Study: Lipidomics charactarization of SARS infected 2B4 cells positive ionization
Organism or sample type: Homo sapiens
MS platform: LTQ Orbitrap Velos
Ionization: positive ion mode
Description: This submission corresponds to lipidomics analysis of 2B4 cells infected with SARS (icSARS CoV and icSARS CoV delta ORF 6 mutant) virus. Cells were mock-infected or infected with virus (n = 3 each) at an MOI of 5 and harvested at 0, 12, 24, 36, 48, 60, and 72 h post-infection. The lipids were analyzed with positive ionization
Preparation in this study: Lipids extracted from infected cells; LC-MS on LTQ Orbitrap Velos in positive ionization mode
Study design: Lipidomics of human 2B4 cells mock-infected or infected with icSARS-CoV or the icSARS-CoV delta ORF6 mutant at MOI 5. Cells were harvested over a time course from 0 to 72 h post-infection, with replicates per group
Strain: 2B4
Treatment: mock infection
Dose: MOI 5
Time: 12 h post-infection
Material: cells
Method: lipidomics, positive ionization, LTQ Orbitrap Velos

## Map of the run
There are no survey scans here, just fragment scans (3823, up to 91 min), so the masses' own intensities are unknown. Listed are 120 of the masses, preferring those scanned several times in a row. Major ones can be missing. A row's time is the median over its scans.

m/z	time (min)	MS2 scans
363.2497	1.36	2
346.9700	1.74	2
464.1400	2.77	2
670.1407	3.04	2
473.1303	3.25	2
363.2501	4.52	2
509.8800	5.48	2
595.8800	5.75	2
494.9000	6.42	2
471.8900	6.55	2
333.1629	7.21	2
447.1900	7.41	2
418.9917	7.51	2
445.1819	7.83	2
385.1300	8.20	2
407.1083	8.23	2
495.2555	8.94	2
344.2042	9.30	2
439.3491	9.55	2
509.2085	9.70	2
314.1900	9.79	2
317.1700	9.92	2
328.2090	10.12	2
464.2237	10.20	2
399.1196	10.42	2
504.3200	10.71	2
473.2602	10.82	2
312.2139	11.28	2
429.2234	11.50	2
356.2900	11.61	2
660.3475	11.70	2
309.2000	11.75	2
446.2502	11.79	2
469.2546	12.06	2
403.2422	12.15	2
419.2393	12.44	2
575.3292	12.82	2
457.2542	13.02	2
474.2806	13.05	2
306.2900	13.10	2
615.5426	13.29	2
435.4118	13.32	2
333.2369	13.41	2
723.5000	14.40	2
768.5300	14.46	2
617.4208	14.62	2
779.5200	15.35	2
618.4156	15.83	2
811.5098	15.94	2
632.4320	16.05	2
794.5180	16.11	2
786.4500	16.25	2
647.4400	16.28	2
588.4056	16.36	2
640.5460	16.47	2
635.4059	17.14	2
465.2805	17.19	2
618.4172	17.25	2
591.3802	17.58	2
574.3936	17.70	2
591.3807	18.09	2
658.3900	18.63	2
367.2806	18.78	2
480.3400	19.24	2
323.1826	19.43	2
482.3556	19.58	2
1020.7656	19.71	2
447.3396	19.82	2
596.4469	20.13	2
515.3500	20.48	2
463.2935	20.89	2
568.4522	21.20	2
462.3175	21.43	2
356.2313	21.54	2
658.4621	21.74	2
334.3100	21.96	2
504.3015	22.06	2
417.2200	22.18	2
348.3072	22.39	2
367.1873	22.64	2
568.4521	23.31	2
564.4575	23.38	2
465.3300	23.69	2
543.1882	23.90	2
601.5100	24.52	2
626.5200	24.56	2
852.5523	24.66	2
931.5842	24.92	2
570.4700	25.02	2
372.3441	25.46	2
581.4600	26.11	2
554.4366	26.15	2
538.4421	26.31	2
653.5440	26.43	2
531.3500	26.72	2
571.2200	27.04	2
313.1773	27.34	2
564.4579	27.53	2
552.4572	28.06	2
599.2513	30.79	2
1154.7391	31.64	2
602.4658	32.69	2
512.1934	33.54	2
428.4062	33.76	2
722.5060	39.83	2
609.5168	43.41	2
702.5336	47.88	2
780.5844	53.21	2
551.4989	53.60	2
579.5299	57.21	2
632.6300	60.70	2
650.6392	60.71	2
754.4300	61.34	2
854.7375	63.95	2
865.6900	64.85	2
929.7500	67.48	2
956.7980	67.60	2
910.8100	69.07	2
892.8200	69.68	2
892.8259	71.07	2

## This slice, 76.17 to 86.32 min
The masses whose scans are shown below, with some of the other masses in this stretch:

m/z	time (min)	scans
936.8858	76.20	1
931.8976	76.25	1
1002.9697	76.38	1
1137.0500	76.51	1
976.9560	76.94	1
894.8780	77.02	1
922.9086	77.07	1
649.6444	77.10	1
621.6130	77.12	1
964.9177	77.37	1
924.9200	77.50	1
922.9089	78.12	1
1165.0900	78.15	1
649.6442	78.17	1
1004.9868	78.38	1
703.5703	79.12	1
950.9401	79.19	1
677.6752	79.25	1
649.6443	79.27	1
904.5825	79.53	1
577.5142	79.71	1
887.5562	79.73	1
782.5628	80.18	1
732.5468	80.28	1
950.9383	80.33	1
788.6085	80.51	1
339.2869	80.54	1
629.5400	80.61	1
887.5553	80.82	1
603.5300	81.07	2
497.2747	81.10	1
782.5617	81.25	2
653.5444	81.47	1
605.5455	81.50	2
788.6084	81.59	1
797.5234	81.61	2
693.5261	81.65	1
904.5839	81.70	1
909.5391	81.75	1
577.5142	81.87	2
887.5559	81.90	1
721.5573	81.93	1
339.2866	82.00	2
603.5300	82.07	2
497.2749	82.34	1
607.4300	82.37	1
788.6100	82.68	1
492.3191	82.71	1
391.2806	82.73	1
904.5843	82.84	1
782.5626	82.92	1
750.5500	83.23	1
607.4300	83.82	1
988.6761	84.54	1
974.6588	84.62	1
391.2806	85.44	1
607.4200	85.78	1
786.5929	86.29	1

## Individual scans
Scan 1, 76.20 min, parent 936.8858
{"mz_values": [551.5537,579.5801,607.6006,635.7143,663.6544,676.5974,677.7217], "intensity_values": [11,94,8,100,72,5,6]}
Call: Best ion formula, uncertain: C59H118NO6+.

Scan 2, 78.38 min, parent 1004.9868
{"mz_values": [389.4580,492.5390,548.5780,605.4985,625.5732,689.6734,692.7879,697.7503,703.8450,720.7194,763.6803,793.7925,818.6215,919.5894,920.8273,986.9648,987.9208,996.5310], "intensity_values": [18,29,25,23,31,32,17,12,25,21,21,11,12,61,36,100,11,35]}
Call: Best ion formula, uncertain: C65H130NO5+.

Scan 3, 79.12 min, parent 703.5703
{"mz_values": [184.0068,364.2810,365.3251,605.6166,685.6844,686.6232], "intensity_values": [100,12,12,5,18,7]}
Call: Best ion formula, uncertain: C39H80N2O6P+.

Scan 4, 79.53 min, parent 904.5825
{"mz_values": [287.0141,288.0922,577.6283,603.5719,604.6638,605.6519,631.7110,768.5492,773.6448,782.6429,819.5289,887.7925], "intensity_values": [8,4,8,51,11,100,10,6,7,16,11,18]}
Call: Best ion formula, uncertain: C47H87NO13P+.

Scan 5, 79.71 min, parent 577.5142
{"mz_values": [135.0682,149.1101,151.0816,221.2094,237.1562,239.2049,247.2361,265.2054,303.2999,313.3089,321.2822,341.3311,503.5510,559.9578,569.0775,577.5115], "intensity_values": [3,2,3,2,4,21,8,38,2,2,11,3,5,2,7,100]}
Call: Composition C37H69O4+; not identified further. This scan alone may not settle the call.

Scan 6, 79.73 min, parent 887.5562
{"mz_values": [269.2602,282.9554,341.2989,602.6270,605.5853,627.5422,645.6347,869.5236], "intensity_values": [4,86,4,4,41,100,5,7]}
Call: Composition C45H85NaO13P+; not identified further. This scan alone may not settle the call.

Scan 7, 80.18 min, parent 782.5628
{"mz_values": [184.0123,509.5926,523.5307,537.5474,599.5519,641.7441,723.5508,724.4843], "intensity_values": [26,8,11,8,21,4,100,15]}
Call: Likely the lipid PC 34:1 (C42H82NO8P, [M+Na]+). This scan alone may not settle the call.
Annotated peaks: 184.0123 C5H8NNaO3P+; 724.4843 C38H72NNaO8P+

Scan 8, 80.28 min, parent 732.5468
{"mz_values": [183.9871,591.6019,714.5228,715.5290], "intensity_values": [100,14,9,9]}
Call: Best ion formula, uncertain: C40H79NO8P+.

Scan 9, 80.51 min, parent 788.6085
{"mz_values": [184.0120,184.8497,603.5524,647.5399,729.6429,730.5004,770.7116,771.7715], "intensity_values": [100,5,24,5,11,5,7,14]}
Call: Best ion formula, uncertain: C44H87NO8P+. This scan alone may not settle the call.

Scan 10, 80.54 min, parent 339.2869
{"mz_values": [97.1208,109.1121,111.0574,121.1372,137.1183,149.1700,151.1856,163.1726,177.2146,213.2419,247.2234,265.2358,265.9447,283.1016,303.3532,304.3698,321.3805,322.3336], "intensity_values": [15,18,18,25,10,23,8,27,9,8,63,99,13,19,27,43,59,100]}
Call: Best ion formula, uncertain: C21H39O3+. This scan alone may not settle the call. Much of the strong signal is not assigned to this ion.

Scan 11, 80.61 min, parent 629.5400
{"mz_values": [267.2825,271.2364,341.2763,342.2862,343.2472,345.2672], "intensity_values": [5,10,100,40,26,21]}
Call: Ranked ion formulas (unconfirmed): C36H73N2O6+ 0.13.

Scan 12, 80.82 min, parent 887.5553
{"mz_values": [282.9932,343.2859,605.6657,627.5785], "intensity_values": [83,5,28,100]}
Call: Tentatively the lipid PI 38:4 (C47H83O13P, [M+H]+). This scan alone may not settle the call.
Annotated peaks: 627.5785 C39H80O3P+

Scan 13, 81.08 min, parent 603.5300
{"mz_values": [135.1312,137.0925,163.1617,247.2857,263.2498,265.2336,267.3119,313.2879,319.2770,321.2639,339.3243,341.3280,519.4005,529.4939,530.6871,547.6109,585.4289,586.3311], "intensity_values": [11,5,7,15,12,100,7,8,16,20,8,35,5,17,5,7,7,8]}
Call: Best ion formula, uncertain: C39H71O4+. This scan alone may not settle the call.

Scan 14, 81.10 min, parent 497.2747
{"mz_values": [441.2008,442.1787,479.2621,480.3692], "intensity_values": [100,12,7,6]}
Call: Composition C28H43NaO4P+; not identified further. Another ion of the same compound would help confirm this. Much of the strong signal is not assigned to this ion.

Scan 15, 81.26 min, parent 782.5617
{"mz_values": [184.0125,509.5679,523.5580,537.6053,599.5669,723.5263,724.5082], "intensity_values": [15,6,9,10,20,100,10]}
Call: Best ion formula, uncertain: C44H81NO8P+. This scan alone may not settle the call.
Annotated peaks: 723.5263 C42H76O7P+

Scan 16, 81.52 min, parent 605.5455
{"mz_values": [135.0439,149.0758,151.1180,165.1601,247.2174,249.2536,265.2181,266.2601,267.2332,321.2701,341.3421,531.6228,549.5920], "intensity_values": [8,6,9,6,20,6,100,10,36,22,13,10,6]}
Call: Composition C39H73O4+; not identified further. This scan alone may not settle the call.

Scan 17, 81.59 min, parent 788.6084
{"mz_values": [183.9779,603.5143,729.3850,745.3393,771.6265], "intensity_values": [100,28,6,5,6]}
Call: Tentatively the lipid PC 36:1 (C44H86NO8P, [M+H]+).

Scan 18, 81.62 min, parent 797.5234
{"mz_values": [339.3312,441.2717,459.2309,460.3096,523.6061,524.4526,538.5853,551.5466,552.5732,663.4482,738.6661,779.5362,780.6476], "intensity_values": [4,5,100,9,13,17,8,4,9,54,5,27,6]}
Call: Ion C42H79NaO10P+, likely [M+Na]+ of C42H79O10P; structure open. This scan alone may not settle the call.
Annotated peaks: 459.2309 C19H40O10P+; 524.4526 C34H61NaO2+•

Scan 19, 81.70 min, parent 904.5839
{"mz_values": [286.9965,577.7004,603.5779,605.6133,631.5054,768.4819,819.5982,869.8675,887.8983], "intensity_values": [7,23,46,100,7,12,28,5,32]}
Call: Best ion formula, uncertain: C47H87NO13P+.

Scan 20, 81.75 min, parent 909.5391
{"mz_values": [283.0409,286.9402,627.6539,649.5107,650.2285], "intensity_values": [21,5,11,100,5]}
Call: Best ion formula, uncertain: C49H82O13P+.
Annotated peaks: 283.0409 C5H16O11P+; 286.9402 C5H4O12P+; 649.5107 C36H74O7P+

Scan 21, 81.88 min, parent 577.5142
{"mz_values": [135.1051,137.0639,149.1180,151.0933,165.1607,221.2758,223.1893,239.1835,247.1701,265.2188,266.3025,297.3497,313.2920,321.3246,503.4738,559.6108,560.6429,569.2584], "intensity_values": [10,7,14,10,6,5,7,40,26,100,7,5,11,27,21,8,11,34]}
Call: Best ion formula, uncertain: C37H69O4+. This scan alone may not settle the call.

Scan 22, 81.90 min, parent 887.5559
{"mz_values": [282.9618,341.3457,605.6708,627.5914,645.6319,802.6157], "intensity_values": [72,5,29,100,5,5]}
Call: Best ion formula, uncertain: C47H84O13P+. This scan alone may not settle the call.

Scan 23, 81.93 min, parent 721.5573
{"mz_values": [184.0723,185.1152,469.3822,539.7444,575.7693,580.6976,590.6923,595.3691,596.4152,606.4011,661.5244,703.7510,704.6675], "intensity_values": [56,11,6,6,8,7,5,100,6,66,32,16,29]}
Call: Best ion formula, uncertain: C42H78N2O5P+. This scan alone may not settle the call. Much of the strong signal is not assigned to this ion.

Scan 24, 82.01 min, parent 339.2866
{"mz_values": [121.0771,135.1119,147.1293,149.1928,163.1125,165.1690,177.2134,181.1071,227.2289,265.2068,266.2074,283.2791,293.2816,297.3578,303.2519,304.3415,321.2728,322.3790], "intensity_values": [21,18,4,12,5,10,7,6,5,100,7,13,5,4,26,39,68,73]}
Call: Composition C21H39O3+; not identified further. This scan alone may not settle the call. Much of the strong signal is not assigned to this ion.

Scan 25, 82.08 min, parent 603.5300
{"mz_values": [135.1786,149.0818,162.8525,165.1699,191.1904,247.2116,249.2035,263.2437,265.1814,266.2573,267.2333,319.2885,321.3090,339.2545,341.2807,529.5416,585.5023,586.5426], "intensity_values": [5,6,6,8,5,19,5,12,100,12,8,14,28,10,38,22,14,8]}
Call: Composition C39H71O4+; not identified further. This scan alone may not settle the call.

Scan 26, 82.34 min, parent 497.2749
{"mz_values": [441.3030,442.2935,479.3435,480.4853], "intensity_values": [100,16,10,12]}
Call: Composition C28H43NaO4P+; not identified further. Another ion of the same compound would help confirm this.

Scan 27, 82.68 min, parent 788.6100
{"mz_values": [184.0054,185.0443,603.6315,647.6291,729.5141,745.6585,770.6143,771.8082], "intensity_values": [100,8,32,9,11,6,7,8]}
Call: Best ion formula, uncertain: C44H87NO8P+. Class: Glycerophospholipids.
Annotated peaks: 647.6291 C43H83O3+

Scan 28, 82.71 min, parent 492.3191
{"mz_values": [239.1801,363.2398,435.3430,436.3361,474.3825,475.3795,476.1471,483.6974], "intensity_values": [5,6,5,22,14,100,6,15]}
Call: Best ion formula, uncertain: C28H47NO4P+. Another ion of the same compound would help confirm this. Much of the strong signal is not assigned to this ion.

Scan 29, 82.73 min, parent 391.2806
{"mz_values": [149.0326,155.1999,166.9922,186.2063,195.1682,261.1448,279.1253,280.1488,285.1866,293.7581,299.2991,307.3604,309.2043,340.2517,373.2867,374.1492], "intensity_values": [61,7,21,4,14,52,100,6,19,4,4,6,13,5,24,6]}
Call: Best ion formula, uncertain: C24H39O4+. This scan alone may not settle the call. Much of the strong signal is not assigned to this ion.

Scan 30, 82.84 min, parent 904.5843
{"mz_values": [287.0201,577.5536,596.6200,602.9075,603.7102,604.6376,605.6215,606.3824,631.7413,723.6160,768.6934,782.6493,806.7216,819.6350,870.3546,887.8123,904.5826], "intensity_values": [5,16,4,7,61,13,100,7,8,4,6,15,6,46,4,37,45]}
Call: Best ion formula, uncertain: C47H87NO13P+.

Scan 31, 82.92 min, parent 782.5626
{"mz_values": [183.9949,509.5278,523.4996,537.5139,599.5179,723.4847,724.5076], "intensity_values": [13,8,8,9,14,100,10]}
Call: Best ion formula, uncertain: C42H82NNaO8P+. Class: Glycerophospholipids.
Annotated peaks: 723.4847 C39H73NaO8P+

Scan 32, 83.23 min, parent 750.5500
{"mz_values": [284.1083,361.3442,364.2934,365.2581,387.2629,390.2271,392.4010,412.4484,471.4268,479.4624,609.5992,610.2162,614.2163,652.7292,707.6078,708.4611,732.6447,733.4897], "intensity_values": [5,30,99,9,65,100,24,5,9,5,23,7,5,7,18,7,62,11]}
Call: Ranked ion formulas (unconfirmed): C40H82NO7P2+ 0.36.

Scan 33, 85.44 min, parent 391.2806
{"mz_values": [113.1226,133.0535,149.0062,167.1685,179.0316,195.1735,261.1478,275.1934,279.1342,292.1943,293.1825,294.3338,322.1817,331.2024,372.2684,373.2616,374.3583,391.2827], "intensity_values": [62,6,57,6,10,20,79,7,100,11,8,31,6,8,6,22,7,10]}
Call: Best ion formula, uncertain: C24H39O4+. Much of the strong signal is not assigned to this ion.

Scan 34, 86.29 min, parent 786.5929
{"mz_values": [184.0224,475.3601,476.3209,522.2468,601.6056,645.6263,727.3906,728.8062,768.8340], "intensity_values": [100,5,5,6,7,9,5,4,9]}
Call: Best ion formula, uncertain: C44H85NO8P+.
Annotated peaks: 184.0224 C7H6NO5+

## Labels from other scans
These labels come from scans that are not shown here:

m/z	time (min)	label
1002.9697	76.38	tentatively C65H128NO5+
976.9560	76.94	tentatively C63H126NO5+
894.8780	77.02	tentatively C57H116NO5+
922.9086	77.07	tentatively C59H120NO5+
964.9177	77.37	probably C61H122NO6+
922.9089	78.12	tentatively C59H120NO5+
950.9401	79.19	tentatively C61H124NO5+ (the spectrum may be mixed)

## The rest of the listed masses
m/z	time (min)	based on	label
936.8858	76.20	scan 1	tentatively C59H118NO6+
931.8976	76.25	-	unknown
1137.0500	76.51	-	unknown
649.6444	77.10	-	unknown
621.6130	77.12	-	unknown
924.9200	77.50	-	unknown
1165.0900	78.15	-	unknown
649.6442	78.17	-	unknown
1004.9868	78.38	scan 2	tentatively C65H130NO5+
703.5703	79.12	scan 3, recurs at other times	tentatively C39H80N2O6P+ (perhaps background, or a peak's tail)
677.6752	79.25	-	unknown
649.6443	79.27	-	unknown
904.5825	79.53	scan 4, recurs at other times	tentatively C47H87NO13P+ (perhaps background, or a peak's tail)
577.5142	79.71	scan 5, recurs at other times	probably C37H69O4+ (perhaps background, or a peak's tail)
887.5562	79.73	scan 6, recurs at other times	probably C45H85NaO13P+ (perhaps background, or a peak's tail)
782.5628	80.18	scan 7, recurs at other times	likely PC 34:1, C42H82NO8P [M+Na]+ (perhaps background, or a peak's tail)
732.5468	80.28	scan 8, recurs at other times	tentatively C40H79NO8P+ (perhaps background, or a peak's tail)
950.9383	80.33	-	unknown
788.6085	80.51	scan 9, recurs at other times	tentatively C44H87NO8P+ (perhaps background, or a peak's tail)
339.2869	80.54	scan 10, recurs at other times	tentatively C21H39O3+ (the spectrum may be mixed) (perhaps background, or a peak's tail)
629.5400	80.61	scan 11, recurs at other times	unknown (perhaps background, or a peak's tail)
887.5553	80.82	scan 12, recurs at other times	tentatively PI 38:4, C47H83O13P [M+H]+ (perhaps background, or a peak's tail)
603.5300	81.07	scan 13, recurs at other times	tentatively C39H71O4+ (perhaps background, or a peak's tail)
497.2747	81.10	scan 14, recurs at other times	probably C28H43NaO4P+ (the spectrum may be mixed) (perhaps background, or a peak's tail)
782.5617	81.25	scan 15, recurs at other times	tentatively C44H81NO8P+ (perhaps background, or a peak's tail)
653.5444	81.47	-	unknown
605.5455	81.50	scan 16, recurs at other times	probably C39H73O4+ (perhaps background, or a peak's tail)
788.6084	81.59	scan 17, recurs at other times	tentatively PC 36:1, C44H86NO8P [M+H]+ (perhaps background, or a peak's tail)
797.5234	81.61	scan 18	probably C42H79O10P [M+Na]+
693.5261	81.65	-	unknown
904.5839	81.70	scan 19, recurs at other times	tentatively C47H87NO13P+ (perhaps background, or a peak's tail)
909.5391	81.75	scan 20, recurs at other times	tentatively C49H82O13P+ (perhaps background, or a peak's tail)
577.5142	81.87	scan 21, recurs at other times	tentatively C37H69O4+ (perhaps background, or a peak's tail)
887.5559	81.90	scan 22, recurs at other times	tentatively C47H84O13P+ (perhaps background, or a peak's tail)
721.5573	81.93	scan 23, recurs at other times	tentatively C42H78N2O5P+ (the spectrum may be mixed) (perhaps background, or a peak's tail)
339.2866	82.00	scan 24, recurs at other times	probably C21H39O3+ (the spectrum may be mixed) (perhaps background, or a peak's tail)
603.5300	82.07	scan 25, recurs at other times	probably C39H71O4+ (perhaps background, or a peak's tail)
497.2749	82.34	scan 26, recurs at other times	probably C28H43NaO4P+ (perhaps background, or a peak's tail)
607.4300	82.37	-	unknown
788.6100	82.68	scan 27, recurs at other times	tentatively C44H87NO8P+ (perhaps background, or a peak's tail)
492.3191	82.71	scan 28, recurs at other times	tentatively C28H47NO4P+ (the spectrum may be mixed) (perhaps background, or a peak's tail)
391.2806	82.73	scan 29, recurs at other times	tentatively C24H39O4+ (the spectrum may be mixed) (perhaps background, or a peak's tail)
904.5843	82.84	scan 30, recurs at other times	tentatively C47H87NO13P+ (perhaps background, or a peak's tail)
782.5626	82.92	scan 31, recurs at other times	tentatively C42H82NNaO8P+ (perhaps background, or a peak's tail)
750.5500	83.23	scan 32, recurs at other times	unknown (perhaps background, or a peak's tail)
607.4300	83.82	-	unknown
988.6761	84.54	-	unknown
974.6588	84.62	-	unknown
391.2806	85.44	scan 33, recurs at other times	tentatively C24H39O4+ (the spectrum may be mixed) (perhaps background, or a peak's tail)
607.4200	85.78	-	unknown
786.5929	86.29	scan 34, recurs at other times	tentatively C44H85NO8P+ (perhaps background, or a peak's tail)